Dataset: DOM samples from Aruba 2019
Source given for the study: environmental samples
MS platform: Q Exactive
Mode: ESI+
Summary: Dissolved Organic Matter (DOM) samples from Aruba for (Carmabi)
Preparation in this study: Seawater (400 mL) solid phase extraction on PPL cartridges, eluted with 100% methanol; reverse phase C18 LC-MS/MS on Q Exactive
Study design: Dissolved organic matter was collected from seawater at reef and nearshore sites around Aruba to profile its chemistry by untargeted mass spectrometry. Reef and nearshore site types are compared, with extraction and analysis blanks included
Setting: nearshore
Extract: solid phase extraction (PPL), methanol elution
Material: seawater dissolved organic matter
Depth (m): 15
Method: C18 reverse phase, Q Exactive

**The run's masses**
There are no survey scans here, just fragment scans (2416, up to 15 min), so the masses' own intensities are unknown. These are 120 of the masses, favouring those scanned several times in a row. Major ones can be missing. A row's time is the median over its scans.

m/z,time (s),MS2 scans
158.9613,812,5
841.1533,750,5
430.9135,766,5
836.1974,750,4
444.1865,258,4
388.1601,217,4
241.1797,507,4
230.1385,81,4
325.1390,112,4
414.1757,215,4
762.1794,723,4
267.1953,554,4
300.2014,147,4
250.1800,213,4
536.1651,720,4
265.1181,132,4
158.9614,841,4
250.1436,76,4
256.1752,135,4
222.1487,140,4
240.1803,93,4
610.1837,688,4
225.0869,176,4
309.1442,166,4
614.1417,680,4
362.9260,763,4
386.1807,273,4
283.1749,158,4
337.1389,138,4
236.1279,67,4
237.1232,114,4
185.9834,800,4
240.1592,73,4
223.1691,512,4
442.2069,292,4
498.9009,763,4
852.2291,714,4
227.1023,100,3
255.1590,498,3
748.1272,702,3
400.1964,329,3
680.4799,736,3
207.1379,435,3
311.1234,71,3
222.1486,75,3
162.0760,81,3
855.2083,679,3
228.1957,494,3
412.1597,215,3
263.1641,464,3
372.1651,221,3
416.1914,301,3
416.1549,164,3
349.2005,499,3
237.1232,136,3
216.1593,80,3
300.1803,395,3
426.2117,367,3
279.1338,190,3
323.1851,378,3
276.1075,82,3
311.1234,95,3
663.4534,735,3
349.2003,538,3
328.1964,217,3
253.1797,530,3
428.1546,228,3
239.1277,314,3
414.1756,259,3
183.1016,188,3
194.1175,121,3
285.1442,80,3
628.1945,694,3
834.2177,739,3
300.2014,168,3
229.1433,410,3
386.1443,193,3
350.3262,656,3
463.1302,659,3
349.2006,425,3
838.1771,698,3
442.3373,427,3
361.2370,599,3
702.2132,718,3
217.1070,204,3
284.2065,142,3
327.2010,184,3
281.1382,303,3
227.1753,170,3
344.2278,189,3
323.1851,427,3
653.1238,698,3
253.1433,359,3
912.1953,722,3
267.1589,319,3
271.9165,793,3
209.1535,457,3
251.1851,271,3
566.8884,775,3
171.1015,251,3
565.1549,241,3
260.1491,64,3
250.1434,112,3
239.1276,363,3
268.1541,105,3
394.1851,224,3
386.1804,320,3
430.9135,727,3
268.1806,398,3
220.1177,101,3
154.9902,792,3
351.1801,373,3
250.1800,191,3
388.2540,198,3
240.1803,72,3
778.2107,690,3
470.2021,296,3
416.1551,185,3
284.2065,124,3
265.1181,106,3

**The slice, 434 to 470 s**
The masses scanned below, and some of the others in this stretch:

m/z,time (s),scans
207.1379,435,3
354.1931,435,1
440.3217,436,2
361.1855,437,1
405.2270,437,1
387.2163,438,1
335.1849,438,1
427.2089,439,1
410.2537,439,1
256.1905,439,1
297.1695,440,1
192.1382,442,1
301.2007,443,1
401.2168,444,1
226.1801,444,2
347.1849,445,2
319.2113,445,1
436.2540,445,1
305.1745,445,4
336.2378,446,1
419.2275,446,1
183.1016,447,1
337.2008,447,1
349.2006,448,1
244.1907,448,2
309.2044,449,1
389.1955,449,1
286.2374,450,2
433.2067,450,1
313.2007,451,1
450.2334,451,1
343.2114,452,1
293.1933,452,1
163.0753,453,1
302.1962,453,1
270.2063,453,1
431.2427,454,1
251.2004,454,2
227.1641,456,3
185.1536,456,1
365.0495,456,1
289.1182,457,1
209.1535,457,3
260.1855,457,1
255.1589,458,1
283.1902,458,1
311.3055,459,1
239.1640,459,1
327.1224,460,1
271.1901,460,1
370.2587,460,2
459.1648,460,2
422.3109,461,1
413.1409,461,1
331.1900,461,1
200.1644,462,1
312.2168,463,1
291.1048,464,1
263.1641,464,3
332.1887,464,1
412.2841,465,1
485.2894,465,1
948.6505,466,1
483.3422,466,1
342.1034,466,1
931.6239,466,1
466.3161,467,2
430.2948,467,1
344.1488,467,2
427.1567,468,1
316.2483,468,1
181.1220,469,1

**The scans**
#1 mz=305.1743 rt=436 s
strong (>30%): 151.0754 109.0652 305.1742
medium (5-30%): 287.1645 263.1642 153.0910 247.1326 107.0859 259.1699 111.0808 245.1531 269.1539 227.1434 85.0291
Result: The ion is C18H25O4+. (p = 1.00).
Peak formulas, by exact mass:
m/z 305.1742 precursor
m/z 287.1645 C18H23O3+ (loss of H2O)
m/z 269.1539 C18H21O2+ (loss of 2 H2O)
m/z 263.1642 C16H23O3+ (loss of C2H2O)
m/z 259.1699 C17H23O2+ (loss of CH2O2)
m/z 247.1326 C15H19O3+ (loss of C3H6O)
m/z 245.1531 C16H21O2+ (loss of C2H4O2)
m/z 227.1434 C16H19O+ (loss of C2H6O3)
m/z 153.0910 C9H13O2+
m/z 151.0754 C9H11O2+
m/z 111.0808 C7H11O+
m/z 109.0652 C7H9O+
m/z 107.0859 C8H11+
m/z 85.0291 C4H5O2+

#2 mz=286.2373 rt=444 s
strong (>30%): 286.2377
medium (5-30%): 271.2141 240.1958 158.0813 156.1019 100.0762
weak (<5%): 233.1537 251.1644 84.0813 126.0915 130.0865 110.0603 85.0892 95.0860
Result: Tentative composition C16H32NO3+. (p = 0.82).
Peak formulas, by exact mass:
m/z 286.2377 precursor
m/z 240.1958 C14H26NO2+ (loss of C2H6O)
m/z 158.0813 C7H12NO3+
m/z 156.1019 C8H14NO2+
m/z 130.0865 C6H12NO2+
m/z 126.0915 C7H12NO+
m/z 110.0603 C6H8NO+
m/z 100.0762 C5H10NO+
m/z 95.0860 C7H11+
m/z 84.0813 C5H10N+

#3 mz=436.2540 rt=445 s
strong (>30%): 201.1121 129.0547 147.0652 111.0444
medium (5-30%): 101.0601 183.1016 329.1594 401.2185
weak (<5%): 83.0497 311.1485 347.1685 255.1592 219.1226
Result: [M+NH4]+ of C20H34O9, probably (AA-BD)2 linear, O=C(O)CCCCC(=O)OCCCCOC(=O)CCCCC(=O)OCCCCO. (p = 0.82).
Peak formulas, by exact mass:
m/z 401.2185 C20H33O8+ (loss of H2O + NH3)
m/z 201.1121 C10H17O4+
m/z 183.1016 C10H15O3+
m/z 147.0652 C6H11O4+ (*OC(=O)CCCCC(=O)O)
m/z 129.0547 C6H9O3+
m/z 111.0444 C6H7O2+
m/z 101.0601 C5H9O2+ (*CCCCC(=O)O)
m/z 83.0497 C5H7O+
Structure candidates for C20H34O9 [M+NH4]+, most likely first:
(AA-BD)2 linear, O=C(O)CCCCC(=O)OCCCCOC(=O)CCCCC(=O)OCCCCO 0.82
something else 0.18

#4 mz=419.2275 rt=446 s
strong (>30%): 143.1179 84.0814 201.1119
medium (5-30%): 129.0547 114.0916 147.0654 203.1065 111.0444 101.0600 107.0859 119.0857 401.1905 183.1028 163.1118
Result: Comes out with scan 3, and the two masses fit one molecule, C20H34O9, as [M+NH4]+ there and [M+H]+ here. Going by this scan only: By mass alone: 163.1118 C11H15O+, 147.0654 C6H11O4+, 143.1179 C7H15N2O+, 129.0547 C6H9O3+, 119.0857 C9H11+, 114.0916 C6H12NO+, 111.0444 C6H7O2+, 107.0859 C8H11+, 101.0600 C5H9O2+, 84.0814 C5H10N+.

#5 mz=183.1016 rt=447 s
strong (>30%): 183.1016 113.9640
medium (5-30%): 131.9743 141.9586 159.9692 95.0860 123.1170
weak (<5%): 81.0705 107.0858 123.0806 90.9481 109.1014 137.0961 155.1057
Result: Tentative composition C10H15O3+. May be an in-source fragment.

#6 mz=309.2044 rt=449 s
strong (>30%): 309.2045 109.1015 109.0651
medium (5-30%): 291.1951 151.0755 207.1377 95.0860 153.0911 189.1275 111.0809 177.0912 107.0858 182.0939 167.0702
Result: Neutral losses: H2O to 291.1951. By mass alone: 111.0809 C7H11O+, 109.1015 C8H13+, 109.0651 C7H9O+, 107.0858 C8H11+, 95.0860 C7H11+.

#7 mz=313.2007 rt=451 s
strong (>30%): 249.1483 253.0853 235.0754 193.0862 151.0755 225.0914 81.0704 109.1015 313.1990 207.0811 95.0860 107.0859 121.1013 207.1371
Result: Tentatively Arteether, CCOC1OC2OC3(C)CCC4C(C)CCC(C1C)C24OO3 (C17H28O5, [M+H]+). (p = 0.61). Likely class: Prenol lipids.
Peak formulas, by exact mass:
m/z 313.1990 precursor
m/z 249.1483 C15H21O3+
m/z 151.0755 C9H11O2+
m/z 121.1013 C9H13+
m/z 109.1015 C8H13+
m/z 107.0859 C8H11+
m/z 95.0860 C7H11+
m/z 81.0704 C6H9+
Structure candidates for C17H28O5 [M+H]+, most likely first:
Arteether, CCOC1OC2OC3(C)CCC4C(C)CCC(C1C)C24OO3 0.61
Dihydrobotrydial, CC(=O)OC1CC(C)C2C(O)OCC3(C)CC(C)(C)C1C23O 0.07
CCC=CC=CCCC1(OC)CCC(C(C)C(=O)OC)OO1 0.04
something else 0.28

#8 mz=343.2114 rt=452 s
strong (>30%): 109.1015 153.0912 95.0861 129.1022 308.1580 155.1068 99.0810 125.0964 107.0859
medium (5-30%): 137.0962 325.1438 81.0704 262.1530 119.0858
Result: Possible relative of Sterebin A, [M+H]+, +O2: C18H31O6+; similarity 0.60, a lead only. Formula candidates: C18H31O6+ 0.58. If C18H31O6+: fragment formulas: 155.1068 C9H15O2+, 153.0912 C9H13O2+, 137.0962 C9H13O+, 125.0964 C8H13O+, 119.0858 C9H11+, 109.1015 C8H13+, 107.0859 C8H11+, 99.0810 C6H11O+, 95.0861 C7H11+, 81.0704 C6H9+.

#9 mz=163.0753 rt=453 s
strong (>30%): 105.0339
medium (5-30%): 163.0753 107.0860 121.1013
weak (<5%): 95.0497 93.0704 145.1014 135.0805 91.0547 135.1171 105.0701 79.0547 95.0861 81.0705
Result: The ion is C10H11O2+. (p = 1.00).
Peak formulas, by exact mass:
m/z 163.0753 precursor
m/z 107.0860 C8H11+ (loss of C2O2)
m/z 105.0339 C7H5O+ (loss of C3H6O)
m/z 95.0497 C6H7O+ (loss of C4H4O)
m/z 93.0704 C7H9+ (loss of C3H2O2)

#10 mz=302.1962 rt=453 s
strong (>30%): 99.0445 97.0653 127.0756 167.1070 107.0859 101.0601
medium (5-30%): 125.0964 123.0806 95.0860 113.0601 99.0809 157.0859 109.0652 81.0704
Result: The ion is C15H28NO5+. (p = 0.98).
Peak formulas, by exact mass:
m/z 167.1070 C10H15O2+
m/z 157.0859 C8H13O3+
m/z 127.0756 C7H11O2+
m/z 125.0964 C8H13O+
m/z 123.0806 C8H11O+
m/z 113.0601 C6H9O2+
m/z 109.0652 C7H9O+
m/z 107.0859 C8H11+
m/z 101.0601 C5H9O2+
m/z 99.0809 C6H11O+
m/z 99.0445 C5H7O2+
m/z 97.0653 C6H9O+
m/z 95.0860 C7H11+
m/z 81.0704 C6H9+

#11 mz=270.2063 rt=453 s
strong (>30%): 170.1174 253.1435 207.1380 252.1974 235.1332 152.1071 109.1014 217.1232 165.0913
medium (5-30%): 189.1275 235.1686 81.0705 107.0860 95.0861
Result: The ion is C15H28NO3+. (p = 1.00).
Peak formulas, by exact mass:
m/z 207.1380 C13H19O2+
m/z 189.1275 C13H17O+
m/z 170.1174 C9H16NO2+
m/z 152.1071 C9H14NO+
m/z 109.1014 C8H13+
m/z 107.0860 C8H11+
m/z 95.0861 C7H11+
m/z 81.0705 C6H9+

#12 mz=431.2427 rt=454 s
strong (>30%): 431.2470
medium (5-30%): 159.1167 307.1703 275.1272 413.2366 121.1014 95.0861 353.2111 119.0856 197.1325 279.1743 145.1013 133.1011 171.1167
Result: By mass alone: 171.1167 C13H15+, 159.1167 C12H15+, 145.1013 C11H13+, 133.1011 C10H13+, 121.1014 C9H13+, 119.0856 C9H11+, 95.0861 C7H11+.

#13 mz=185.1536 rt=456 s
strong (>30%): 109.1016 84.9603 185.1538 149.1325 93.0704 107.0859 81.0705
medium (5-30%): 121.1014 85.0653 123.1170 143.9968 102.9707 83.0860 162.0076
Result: Likely formula C11H20O2 ([M+H]+, ion C11H21O2+). (p = 0.90).
Peak formulas, by exact mass:
m/z 185.1538 precursor
m/z 149.1325 C11H17+ (loss of 2 H2O)
m/z 123.1170 C9H15+ (loss of C2H6O2)
m/z 121.1014 C9H13+
m/z 109.1016 C8H13+ (loss of C3H8O2)
m/z 107.0859 C8H11+
m/z 93.0704 C7H9+
m/z 85.0653 C5H9O+
m/z 83.0860 C6H11+
m/z 81.0705 C6H9+

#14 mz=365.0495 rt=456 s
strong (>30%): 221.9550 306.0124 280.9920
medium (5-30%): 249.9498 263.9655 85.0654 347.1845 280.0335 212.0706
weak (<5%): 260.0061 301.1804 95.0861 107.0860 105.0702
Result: Likely formula C16H17BrN2O3 ([M+H]+, ion C16H18BrN2O3+). (p = 0.82). Likely class: Indoles and derivatives.
Peak formulas, by exact mass:
m/z 306.0124 C14H13BrNO2+ (loss of C2H5NO)
m/z 280.9920 C11H10BrN2O2+ (loss of C5H8O)
m/z 280.0335 C13H15BrNO+ (loss of C3H3NO2)
m/z 263.9655 C11H7BrNO2+
m/z 249.9498 C10H5BrNO2+
m/z 221.9550 C9H5BrNO+
m/z 212.0706 C13H10NO2+
m/z 107.0860 C8H11+
m/z 105.0702 C8H9+
m/z 95.0861 C7H11+
m/z 85.0654 C5H9O+

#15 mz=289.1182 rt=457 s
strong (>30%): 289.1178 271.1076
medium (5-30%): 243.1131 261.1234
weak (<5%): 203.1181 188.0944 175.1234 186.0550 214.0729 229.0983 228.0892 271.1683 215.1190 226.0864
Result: Likely formula C15H16N2O4 ([M+H]+, ion C15H17N2O4+). (p = 0.98).
Peak formulas, by exact mass:
m/z 289.1178 precursor
m/z 271.1076 C15H15N2O3+ (loss of H2O)
m/z 261.1234 C14H17N2O3+ (loss of CO)
m/z 243.1131 C14H15N2O2+ (loss of CH2O2)
m/z 229.0983 C13H13N2O2+ (loss of C2H4O2)
m/z 226.0864 C14H12NO2+ (loss of CH5NO2)
m/z 215.1190 C13H15N2O+ (loss of C2H2O3)
m/z 203.1181 C12H15N2O+ (loss of C3H2O3)
m/z 188.0944 C11H12N2O+•
m/z 186.0550 C11H8NO2+
m/z 175.1234 C11H15N2+

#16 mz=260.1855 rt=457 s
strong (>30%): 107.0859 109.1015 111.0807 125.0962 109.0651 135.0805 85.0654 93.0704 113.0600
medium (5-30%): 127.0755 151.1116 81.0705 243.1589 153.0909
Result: The ion is C13H26NO4+. (p = 1.00).
Peak formulas, by exact mass:
m/z 243.1589 C13H23O4+ (loss of NH3)
m/z 151.1116 C10H15O+
m/z 135.0805 C9H11O+
m/z 127.0755 C7H11O2+
m/z 125.0962 C8H13O+
m/z 113.0600 C6H9O2+
m/z 111.0807 C7H11O+
m/z 109.1015 C8H13+
m/z 109.0651 C7H9O+
m/z 107.0859 C8H11+
m/z 93.0704 C7H9+
m/z 85.0654 C5H9O+
m/z 81.0705 C6H9+

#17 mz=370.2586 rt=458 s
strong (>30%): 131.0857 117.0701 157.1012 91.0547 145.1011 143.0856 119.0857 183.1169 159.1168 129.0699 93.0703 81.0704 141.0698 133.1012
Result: Likely formula C20H32O5 ([M+NH4]+, ion C20H36NO5+). (p = 0.98).
Peak formulas, by exact mass:
m/z 183.1169 C14H15+
m/z 159.1168 C12H15+
m/z 157.1012 C12H13+
m/z 145.1011 C11H13+
m/z 143.0856 C11H11+
m/z 141.0698 C11H9+
m/z 133.1012 C10H13+
m/z 131.0857 C10H11+
m/z 129.0699 C10H9+
m/z 119.0857 C9H11+
m/z 117.0701 C9H9+
m/z 93.0703 C7H9+
m/z 91.0547 C7H7+
m/z 81.0704 C6H9+

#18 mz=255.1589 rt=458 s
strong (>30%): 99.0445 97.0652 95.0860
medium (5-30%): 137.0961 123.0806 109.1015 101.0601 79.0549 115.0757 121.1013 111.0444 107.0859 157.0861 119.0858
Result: The ion is C14H23O4+. (p = 0.99).
Peak formulas, by exact mass:
m/z 157.0861 C8H13O3+ (loss of C6H10O)
m/z 137.0961 C9H13O+
m/z 123.0806 C8H11O+
m/z 121.1013 C9H13+
m/z 119.0858 C9H11+
m/z 115.0757 C6H11O2+
m/z 111.0444 C6H7O2+
m/z 109.1015 C8H13+
m/z 107.0859 C8H11+
m/z 101.0601 C5H9O2+
m/z 99.0445 C5H7O2+
m/z 97.0652 C6H9O+
m/z 95.0860 C7H11+
m/z 79.0549 C6H7+

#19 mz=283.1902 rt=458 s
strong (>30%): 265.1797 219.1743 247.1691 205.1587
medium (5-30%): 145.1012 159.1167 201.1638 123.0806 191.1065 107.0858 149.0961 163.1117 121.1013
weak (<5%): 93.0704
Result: Likely formula C16H26O4 ([M+H]+, ion C16H27O4+). (p = 0.98).
Peak formulas, by exact mass:
m/z 265.1797 C16H25O3+ (loss of H2O)
m/z 247.1691 C16H23O2+ (loss of 2 H2O)
m/z 219.1743 C15H23O+ (loss of CH2O2 + H2O)
m/z 205.1587 C14H21O+ (loss of C2H6O3)
m/z 201.1638 C15H21+
m/z 163.1117 C11H15O+
m/z 149.0961 C10H13O+
m/z 145.1012 C11H13+
m/z 123.0806 C8H11O+
m/z 121.1013 C9H13+
m/z 107.0858 C8H11+
m/z 93.0704 C7H9+

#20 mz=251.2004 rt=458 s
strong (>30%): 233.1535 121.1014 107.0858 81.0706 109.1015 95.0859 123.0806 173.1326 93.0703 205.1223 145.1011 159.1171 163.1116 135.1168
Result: The ion is C16H27O2+. (p = 1.00).
Peak formulas, by exact mass:
m/z 173.1326 C13H17+
m/z 163.1116 C11H15O+ (loss of C5H12O)
m/z 135.1168 C10H15+
m/z 123.0806 C8H11O+
m/z 121.1014 C9H13+
m/z 109.1015 C8H13+
m/z 107.0858 C8H11+
m/z 95.0859 C7H11+
m/z 93.0703 C7H9+
m/z 81.0706 C6H9+

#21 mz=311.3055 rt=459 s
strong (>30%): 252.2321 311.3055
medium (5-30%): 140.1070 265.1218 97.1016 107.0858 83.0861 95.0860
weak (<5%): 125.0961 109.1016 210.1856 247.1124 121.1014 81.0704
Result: The ion is C19H39N2O+. (p = 0.97).
Peak formulas, by exact mass:
m/z 311.3055 precursor
m/z 252.2321 C16H30NO+ (loss of C3H9N)
m/z 210.1856 C13H24NO+
m/z 140.1070 C8H14NO+
m/z 125.0961 C8H13O+
m/z 109.1016 C8H13+
m/z 107.0858 C8H11+
m/z 97.1016 C7H13+
m/z 95.0860 C7H11+
m/z 83.0861 C6H11+

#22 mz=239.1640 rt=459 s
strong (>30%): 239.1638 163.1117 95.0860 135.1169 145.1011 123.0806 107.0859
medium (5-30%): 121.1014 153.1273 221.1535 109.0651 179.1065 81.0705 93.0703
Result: The ion is C14H23O3+. (p = 1.00).
Peak formulas, by exact mass:
m/z 239.1638 precursor
m/z 221.1535 C14H21O2+ (loss of H2O)
m/z 179.1065 C11H15O2+ (loss of C3H8O)
m/z 163.1117 C11H15O+ (loss of C3H8O2)
m/z 153.1273 C10H17O+ (loss of C4H6O2)
m/z 145.1011 C11H13+
m/z 135.1169 C10H15+
m/z 123.0806 C8H11O+
m/z 121.1014 C9H13+
m/z 109.0651 C7H9O+
m/z 107.0859 C8H11+
m/z 95.0860 C7H11+
m/z 93.0703 C7H9+
m/z 81.0705 C6H9+

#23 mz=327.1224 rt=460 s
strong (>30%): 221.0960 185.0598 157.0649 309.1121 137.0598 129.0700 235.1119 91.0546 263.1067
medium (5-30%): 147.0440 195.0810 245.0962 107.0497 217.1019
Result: The ion is C19H19O5+. (p = 1.00).
Peak formulas, by exact mass:
m/z 309.1121 C19H17O4+ (loss of H2O)
m/z 263.1067 C18H15O2+ (loss of CH2O2 + H2O)
m/z 245.0962 C18H13O+
m/z 235.1119 C17H15O+ (loss of C2H4O4)
m/z 221.0960 C16H13O+
m/z 217.1019 C17H13+
m/z 195.0810 C14H11O+
m/z 185.0598 C12H9O2+
m/z 157.0649 C11H9O+
m/z 147.0440 C9H7O2+
m/z 137.0598 C8H9O2+
m/z 129.0700 C10H9+
m/z 107.0497 C7H7O+
m/z 91.0546 C7H7+

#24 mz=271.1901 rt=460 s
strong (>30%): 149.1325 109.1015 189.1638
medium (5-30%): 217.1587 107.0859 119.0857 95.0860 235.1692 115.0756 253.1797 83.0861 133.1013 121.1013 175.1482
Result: Likely formula C15H26O4 ([M+H]+, ion C15H27O4+). (p = 0.92).
Peak formulas, by exact mass:
m/z 253.1797 C15H25O3+ (loss of H2O)
m/z 235.1692 C15H23O2+ (loss of 2 H2O)
m/z 217.1587 C15H21O+ (loss of 3 H2O)
m/z 189.1638 C14H21+
m/z 175.1482 C13H19+
m/z 149.1325 C11H17+
m/z 133.1013 C10H13+
m/z 121.1013 C9H13+
m/z 119.0857 C9H11+
m/z 115.0756 C6H11O2+
m/z 109.1015 C8H13+
m/z 107.0859 C8H11+
m/z 95.0860 C7H11+
m/z 83.0861 C6H11+

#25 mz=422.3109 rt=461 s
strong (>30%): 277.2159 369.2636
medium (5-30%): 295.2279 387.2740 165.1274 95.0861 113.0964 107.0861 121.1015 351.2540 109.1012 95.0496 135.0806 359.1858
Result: A weak lead: MG 18:1;O3, C21H40O7, [M+NH4]+. (p = 0.54).
Peak formulas, by exact mass:
m/z 387.2740 C21H39O6+ (loss of H2O + NH3)
m/z 369.2636 C21H37O5+ (loss of 2 H2O + NH3)
m/z 351.2540 C21H35O4+
m/z 295.2279 C18H31O3+
m/z 277.2159 C18H29O2+
m/z 165.1274 C11H17O+
m/z 135.0806 C9H11O+
m/z 121.1015 C9H13+
m/z 113.0964 C7H13O+
m/z 109.1012 C8H13+
m/z 107.0861 C8H11+
m/z 95.0861 C7H11+
m/z 95.0496 C6H7O+

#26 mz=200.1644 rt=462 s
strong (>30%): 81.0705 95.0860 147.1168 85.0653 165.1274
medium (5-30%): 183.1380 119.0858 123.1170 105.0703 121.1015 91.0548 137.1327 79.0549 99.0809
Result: The ion is C11H22NO2+. (p = 0.96).
Peak formulas, by exact mass:
m/z 183.1380 C11H19O2+ (loss of NH3)
m/z 165.1274 C11H17O+ (loss of H2O + NH3)
m/z 147.1168 C11H15+ (loss of 2 H2O + NH3)
m/z 137.1327 C10H17+ (loss of CH5NO2)
m/z 123.1170 C9H15+ (loss of C2H7NO2)
m/z 121.1015 C9H13+
m/z 119.0858 C9H11+
m/z 105.0703 C8H9+
m/z 99.0809 C6H11O+
m/z 95.0860 C7H11+
m/z 91.0548 C7H7+
m/z 85.0653 C5H9O+
m/z 81.0705 C6H9+
m/z 79.0549 C6H7+

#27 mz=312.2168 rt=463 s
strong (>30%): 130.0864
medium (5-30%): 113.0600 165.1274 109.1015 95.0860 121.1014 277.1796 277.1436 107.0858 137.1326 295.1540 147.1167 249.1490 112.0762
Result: The ion is C17H30NO4+. (p = 0.99).
Peak formulas, by exact mass:
m/z 277.1796 C17H25O3+ (loss of H2O + NH3)
m/z 249.1490 C15H21O3+
m/z 165.1274 C11H17O+
m/z 147.1167 C11H15+
m/z 137.1326 C10H17+
m/z 121.1014 C9H13+
m/z 113.0600 C6H9O2+
m/z 109.1015 C8H13+
m/z 107.0858 C8H11+
m/z 95.0860 C7H11+

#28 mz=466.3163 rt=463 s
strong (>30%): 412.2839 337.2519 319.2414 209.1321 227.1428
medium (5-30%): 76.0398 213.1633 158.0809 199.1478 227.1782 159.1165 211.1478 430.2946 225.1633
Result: C26H43NO6, seen as [M+H]+. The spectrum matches glycocholic acid, CC(CCC(=O)NCC(=O)O)C1CCC2C3C(O)CC4CC(O)CCC4(C)C3CC(O)C12C (MSI level 2).
Peak formulas, by exact mass:
m/z 412.2839 C23H40O6+•
m/z 227.1428 C16H19O+
m/z 225.1633 C17H21+
m/z 213.1633 C16H21+
m/z 211.1478 C16H19+
m/z 209.1321 C16H17+
m/z 199.1478 C15H19+
m/z 159.1165 C12H15+
m/z 158.0809 C7H12NO3+ (*C(C)CCC(=O)NCC(=O)O)
m/z 76.0398 C2H6NO2+

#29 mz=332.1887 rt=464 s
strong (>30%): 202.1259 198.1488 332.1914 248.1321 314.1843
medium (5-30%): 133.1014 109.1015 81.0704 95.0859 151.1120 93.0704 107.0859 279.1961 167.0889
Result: Likely formula C16H29NO4S ([M+H]+, ion C16H30NO4S+). (p = 0.80). Likely class: Carboxylic acids and derivatives.
Peak formulas, by exact mass:
m/z 332.1914 precursor
m/z 248.1321 C11H22NO3S+ (loss of C5H8O)
m/z 202.1259 C10H20NOS+
m/z 198.1488 C11H20NO2+
m/z 167.0889 C10H15S+
m/z 151.1120 C10H15O+
m/z 133.1014 C10H13+
m/z 109.1015 C8H13+
m/z 107.0859 C8H11+
m/z 95.0859 C7H11+
m/z 93.0704 C7H9+
m/z 81.0704 C6H9+

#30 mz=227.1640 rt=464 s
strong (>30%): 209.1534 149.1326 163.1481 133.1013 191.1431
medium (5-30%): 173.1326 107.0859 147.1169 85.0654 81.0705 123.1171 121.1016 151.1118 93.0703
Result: The ion is C13H23O3+. (p = 1.00).
Peak formulas, by exact mass:
m/z 209.1534 C13H21O2+ (loss of H2O)
m/z 191.1431 C13H19O+ (loss of 2 H2O)
m/z 173.1326 C13H17+ (loss of 3 H2O)
m/z 163.1481 C12H19+ (loss of CH2O2 + H2O)
m/z 151.1118 C10H15O+ (loss of C3H8O2)
m/z 149.1326 C11H17+ (loss of C2H6O3)
m/z 147.1169 C11H15+
m/z 133.1013 C10H13+
m/z 123.1171 C9H15+
m/z 121.1016 C9H13+
m/z 107.0859 C8H11+
m/z 93.0703 C7H9+
m/z 85.0654 C5H9O+
m/z 81.0705 C6H9+

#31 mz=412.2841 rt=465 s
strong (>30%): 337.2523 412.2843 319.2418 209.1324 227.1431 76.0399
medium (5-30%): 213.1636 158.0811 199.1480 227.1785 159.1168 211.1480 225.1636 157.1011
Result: Likely formula C26H41NO5 ([M+H-2H2O]+, ion C26H38NO3+). (p = 0.90).
Peak formulas, by exact mass:
m/z 412.2843 precursor
m/z 337.2523 C24H33O+ (loss of C2H5NO2)
m/z 319.2418 C24H31+ (loss of C2H7NO3)
m/z 227.1431 C16H19O+
m/z 225.1636 C17H21+
m/z 213.1636 C16H21+
m/z 211.1480 C16H19+
m/z 209.1324 C16H17+
m/z 199.1480 C15H19+
m/z 159.1168 C12H15+
m/z 158.0811 C7H12NO3+
m/z 157.1011 C12H13+
m/z 76.0399 C2H6NO2+

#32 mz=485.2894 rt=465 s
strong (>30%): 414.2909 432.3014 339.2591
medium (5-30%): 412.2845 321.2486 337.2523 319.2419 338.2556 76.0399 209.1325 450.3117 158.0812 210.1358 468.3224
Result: Tentative composition C29H41O6+. The call may need more than this one scan. Much of the strong signal is not assigned to this ion.

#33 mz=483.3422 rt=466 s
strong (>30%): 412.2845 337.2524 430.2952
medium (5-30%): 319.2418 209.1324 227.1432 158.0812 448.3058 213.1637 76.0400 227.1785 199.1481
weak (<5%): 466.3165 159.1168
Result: Appears at about the same time as scan 28, and the two masses fit one molecule, C26H43NO6, as [M+H]+ there and [M+NH4]+ here. Putatively glycocholic acid (C26H43NO6, [M+NH4]+): CC(CCC(=O)NCC(=O)O)C1CCC2C3C(O)CC4CC(O)CCC4(C)C3CC(O)C12C.
Peak formulas, by exact mass:
m/z 430.2952 C26H40NO4+ (loss of 2 H2O + NH3)
m/z 412.2845 C26H38NO3+
m/z 337.2524 C24H33O+
m/z 319.2418 C24H31+
m/z 227.1432 C16H19O+
m/z 213.1637 C16H21+
m/z 209.1324 C16H17+
m/z 199.1481 C15H19+
m/z 159.1168 C12H15+
m/z 158.0812 C7H12NO3+ (*C(C)CCC(=O)NCC(=O)O)
m/z 76.0400 C2H6NO2+

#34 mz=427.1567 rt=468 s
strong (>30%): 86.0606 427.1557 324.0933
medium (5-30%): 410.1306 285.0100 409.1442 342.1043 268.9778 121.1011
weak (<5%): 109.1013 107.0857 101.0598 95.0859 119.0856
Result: Formula candidates: C26H24N2O2P+ 0.77. If right, neutral C26H23N2O2P, [M+H]+. Neutral losses: NH3 to 410.1306. By mass alone: 121.1011 C9H13+, 86.0606 C4H8NO+.

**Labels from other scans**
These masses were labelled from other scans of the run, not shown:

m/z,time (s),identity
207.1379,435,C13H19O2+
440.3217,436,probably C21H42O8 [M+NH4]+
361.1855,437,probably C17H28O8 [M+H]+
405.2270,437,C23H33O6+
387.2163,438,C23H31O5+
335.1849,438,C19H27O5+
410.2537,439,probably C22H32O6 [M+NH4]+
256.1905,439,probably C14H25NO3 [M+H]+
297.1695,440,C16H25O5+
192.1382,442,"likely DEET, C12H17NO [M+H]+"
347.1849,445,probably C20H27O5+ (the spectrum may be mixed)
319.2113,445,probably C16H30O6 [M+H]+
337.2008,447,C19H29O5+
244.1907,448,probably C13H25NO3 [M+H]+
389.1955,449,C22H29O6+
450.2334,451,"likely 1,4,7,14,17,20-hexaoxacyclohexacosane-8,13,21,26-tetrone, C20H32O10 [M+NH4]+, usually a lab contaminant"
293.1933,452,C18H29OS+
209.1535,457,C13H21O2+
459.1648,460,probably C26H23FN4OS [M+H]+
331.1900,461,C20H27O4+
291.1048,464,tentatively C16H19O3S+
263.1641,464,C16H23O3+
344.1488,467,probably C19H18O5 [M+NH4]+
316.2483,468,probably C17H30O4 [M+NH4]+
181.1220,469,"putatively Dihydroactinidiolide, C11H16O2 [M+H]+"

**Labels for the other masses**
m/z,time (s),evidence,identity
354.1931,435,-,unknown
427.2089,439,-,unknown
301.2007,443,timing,probably [M+H-H2O]+ of the molecule that gives 319.2113 (C16H30O6)
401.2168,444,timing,"probably [M+H-H2O]+ of the molecule that gives 436.2540 (likely (AA-BD)2 linear), usually a lab contaminant"
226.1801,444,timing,probably [M+H-H2O]+ of the molecule that gives 244.1907 (C13H25NO3)
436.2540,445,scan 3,"likely (AA-BD)2 linear, C20H34O9 [M+NH4]+, usually a lab contaminant"
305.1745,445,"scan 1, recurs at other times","C18H25O4+ (perhaps background, or a peak's tail)"
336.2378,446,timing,probably [M+NH4]+ of the molecule that gives 319.2113 (C16H30O6)
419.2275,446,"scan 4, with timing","probably [M+H]+ of the molecule that gives 436.2540 (likely (AA-BD)2 linear), usually a lab contaminant"
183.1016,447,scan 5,tentatively C10H15O3+
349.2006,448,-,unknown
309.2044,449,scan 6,unknown
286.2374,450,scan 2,tentatively C16H32NO3+
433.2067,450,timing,"probably [M+H]+ of the molecule that gives 450.2334 (C20H32O10), usually a lab contaminant"
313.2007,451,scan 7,"tentatively Arteether, C17H28O5 [M+H]+"
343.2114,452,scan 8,unknown
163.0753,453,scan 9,C10H11O2+
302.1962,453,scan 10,C15H28NO5+
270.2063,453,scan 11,C15H28NO3+
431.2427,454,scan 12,unknown
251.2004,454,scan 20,C16H27O2+
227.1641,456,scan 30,C13H23O3+
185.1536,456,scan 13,probably C11H20O2 [M+H]+
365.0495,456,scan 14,probably C16H17BrN2O3 [M+H]+
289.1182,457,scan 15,probably C15H16N2O4 [M+H]+
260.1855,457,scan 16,C13H26NO4+
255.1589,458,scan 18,C14H23O4+
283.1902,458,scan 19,probably C16H26O4 [M+H]+
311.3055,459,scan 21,C19H39N2O+
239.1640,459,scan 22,C14H23O3+
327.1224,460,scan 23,C19H19O5+
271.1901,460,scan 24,probably C15H26O4 [M+H]+
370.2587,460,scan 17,probably C20H32O5 [M+NH4]+
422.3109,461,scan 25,"tentatively MG 18:1;O3, C21H40O7 [M+NH4]+"
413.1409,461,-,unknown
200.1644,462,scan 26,C11H22NO2+
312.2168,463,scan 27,C17H30NO4+
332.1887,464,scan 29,probably C16H29NO4S [M+H]+
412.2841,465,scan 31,probably C26H41NO5 [M+H-2H2O]+
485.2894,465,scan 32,tentatively C29H41O6+ (the spectrum may be mixed)
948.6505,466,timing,probably [2M+NH4]+ of the molecule that gives 466.3161 (putatively glycocholic acid)
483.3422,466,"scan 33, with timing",probably [M+NH4]+ of the molecule that gives 466.3161 (putatively glycocholic acid)
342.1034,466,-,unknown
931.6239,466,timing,probably [2M+H]+ of the molecule that gives 466.3161 (putatively glycocholic acid)
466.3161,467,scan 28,"putatively glycocholic acid, C26H43NO6 [M+H]+"
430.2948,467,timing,probably [M+H-2H2O]+ of the molecule that gives 466.3161 (putatively glycocholic acid)
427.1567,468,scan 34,unknown

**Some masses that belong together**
- At 445 s, 3 masses probably come from one molecule, C16H30O6: 319.2113 [M+H]+, 336.2378 [M+NH4]+ and 301.2007 [M+H-H2O]+.
- At 445 s, 3 masses probably come from one molecule, likely (AA-BD)2 linear (C20H34O9), usually a lab contaminant: 436.2540 [M+NH4]+, 419.2275 [M+H]+ and 401.2168 [M+H-H2O]+.
- At 448 s, 2 masses probably come from one molecule, C13H25NO3: 244.1907 [M+H]+ and 226.1801 [M+H-H2O]+.
- At 451 s, 2 masses probably come from one molecule, likely 1,4,7,14,17,20-hexaoxacyclohexacosane-8,13,21,26-tetrone (C20H32O10), usually a lab contaminant: 450.2334 [M+NH4]+ and 433.2067 [M+H]+.
- At 467 s, 5 masses probably come from one molecule, putatively glycocholic acid (C26H43NO6): 466.3161 [M+H]+, 483.3422 [M+NH4]+, 430.2948 [M+H-2H2O]+, 931.6239 [2M+H]+ and 948.6505 [2M+NH4]+.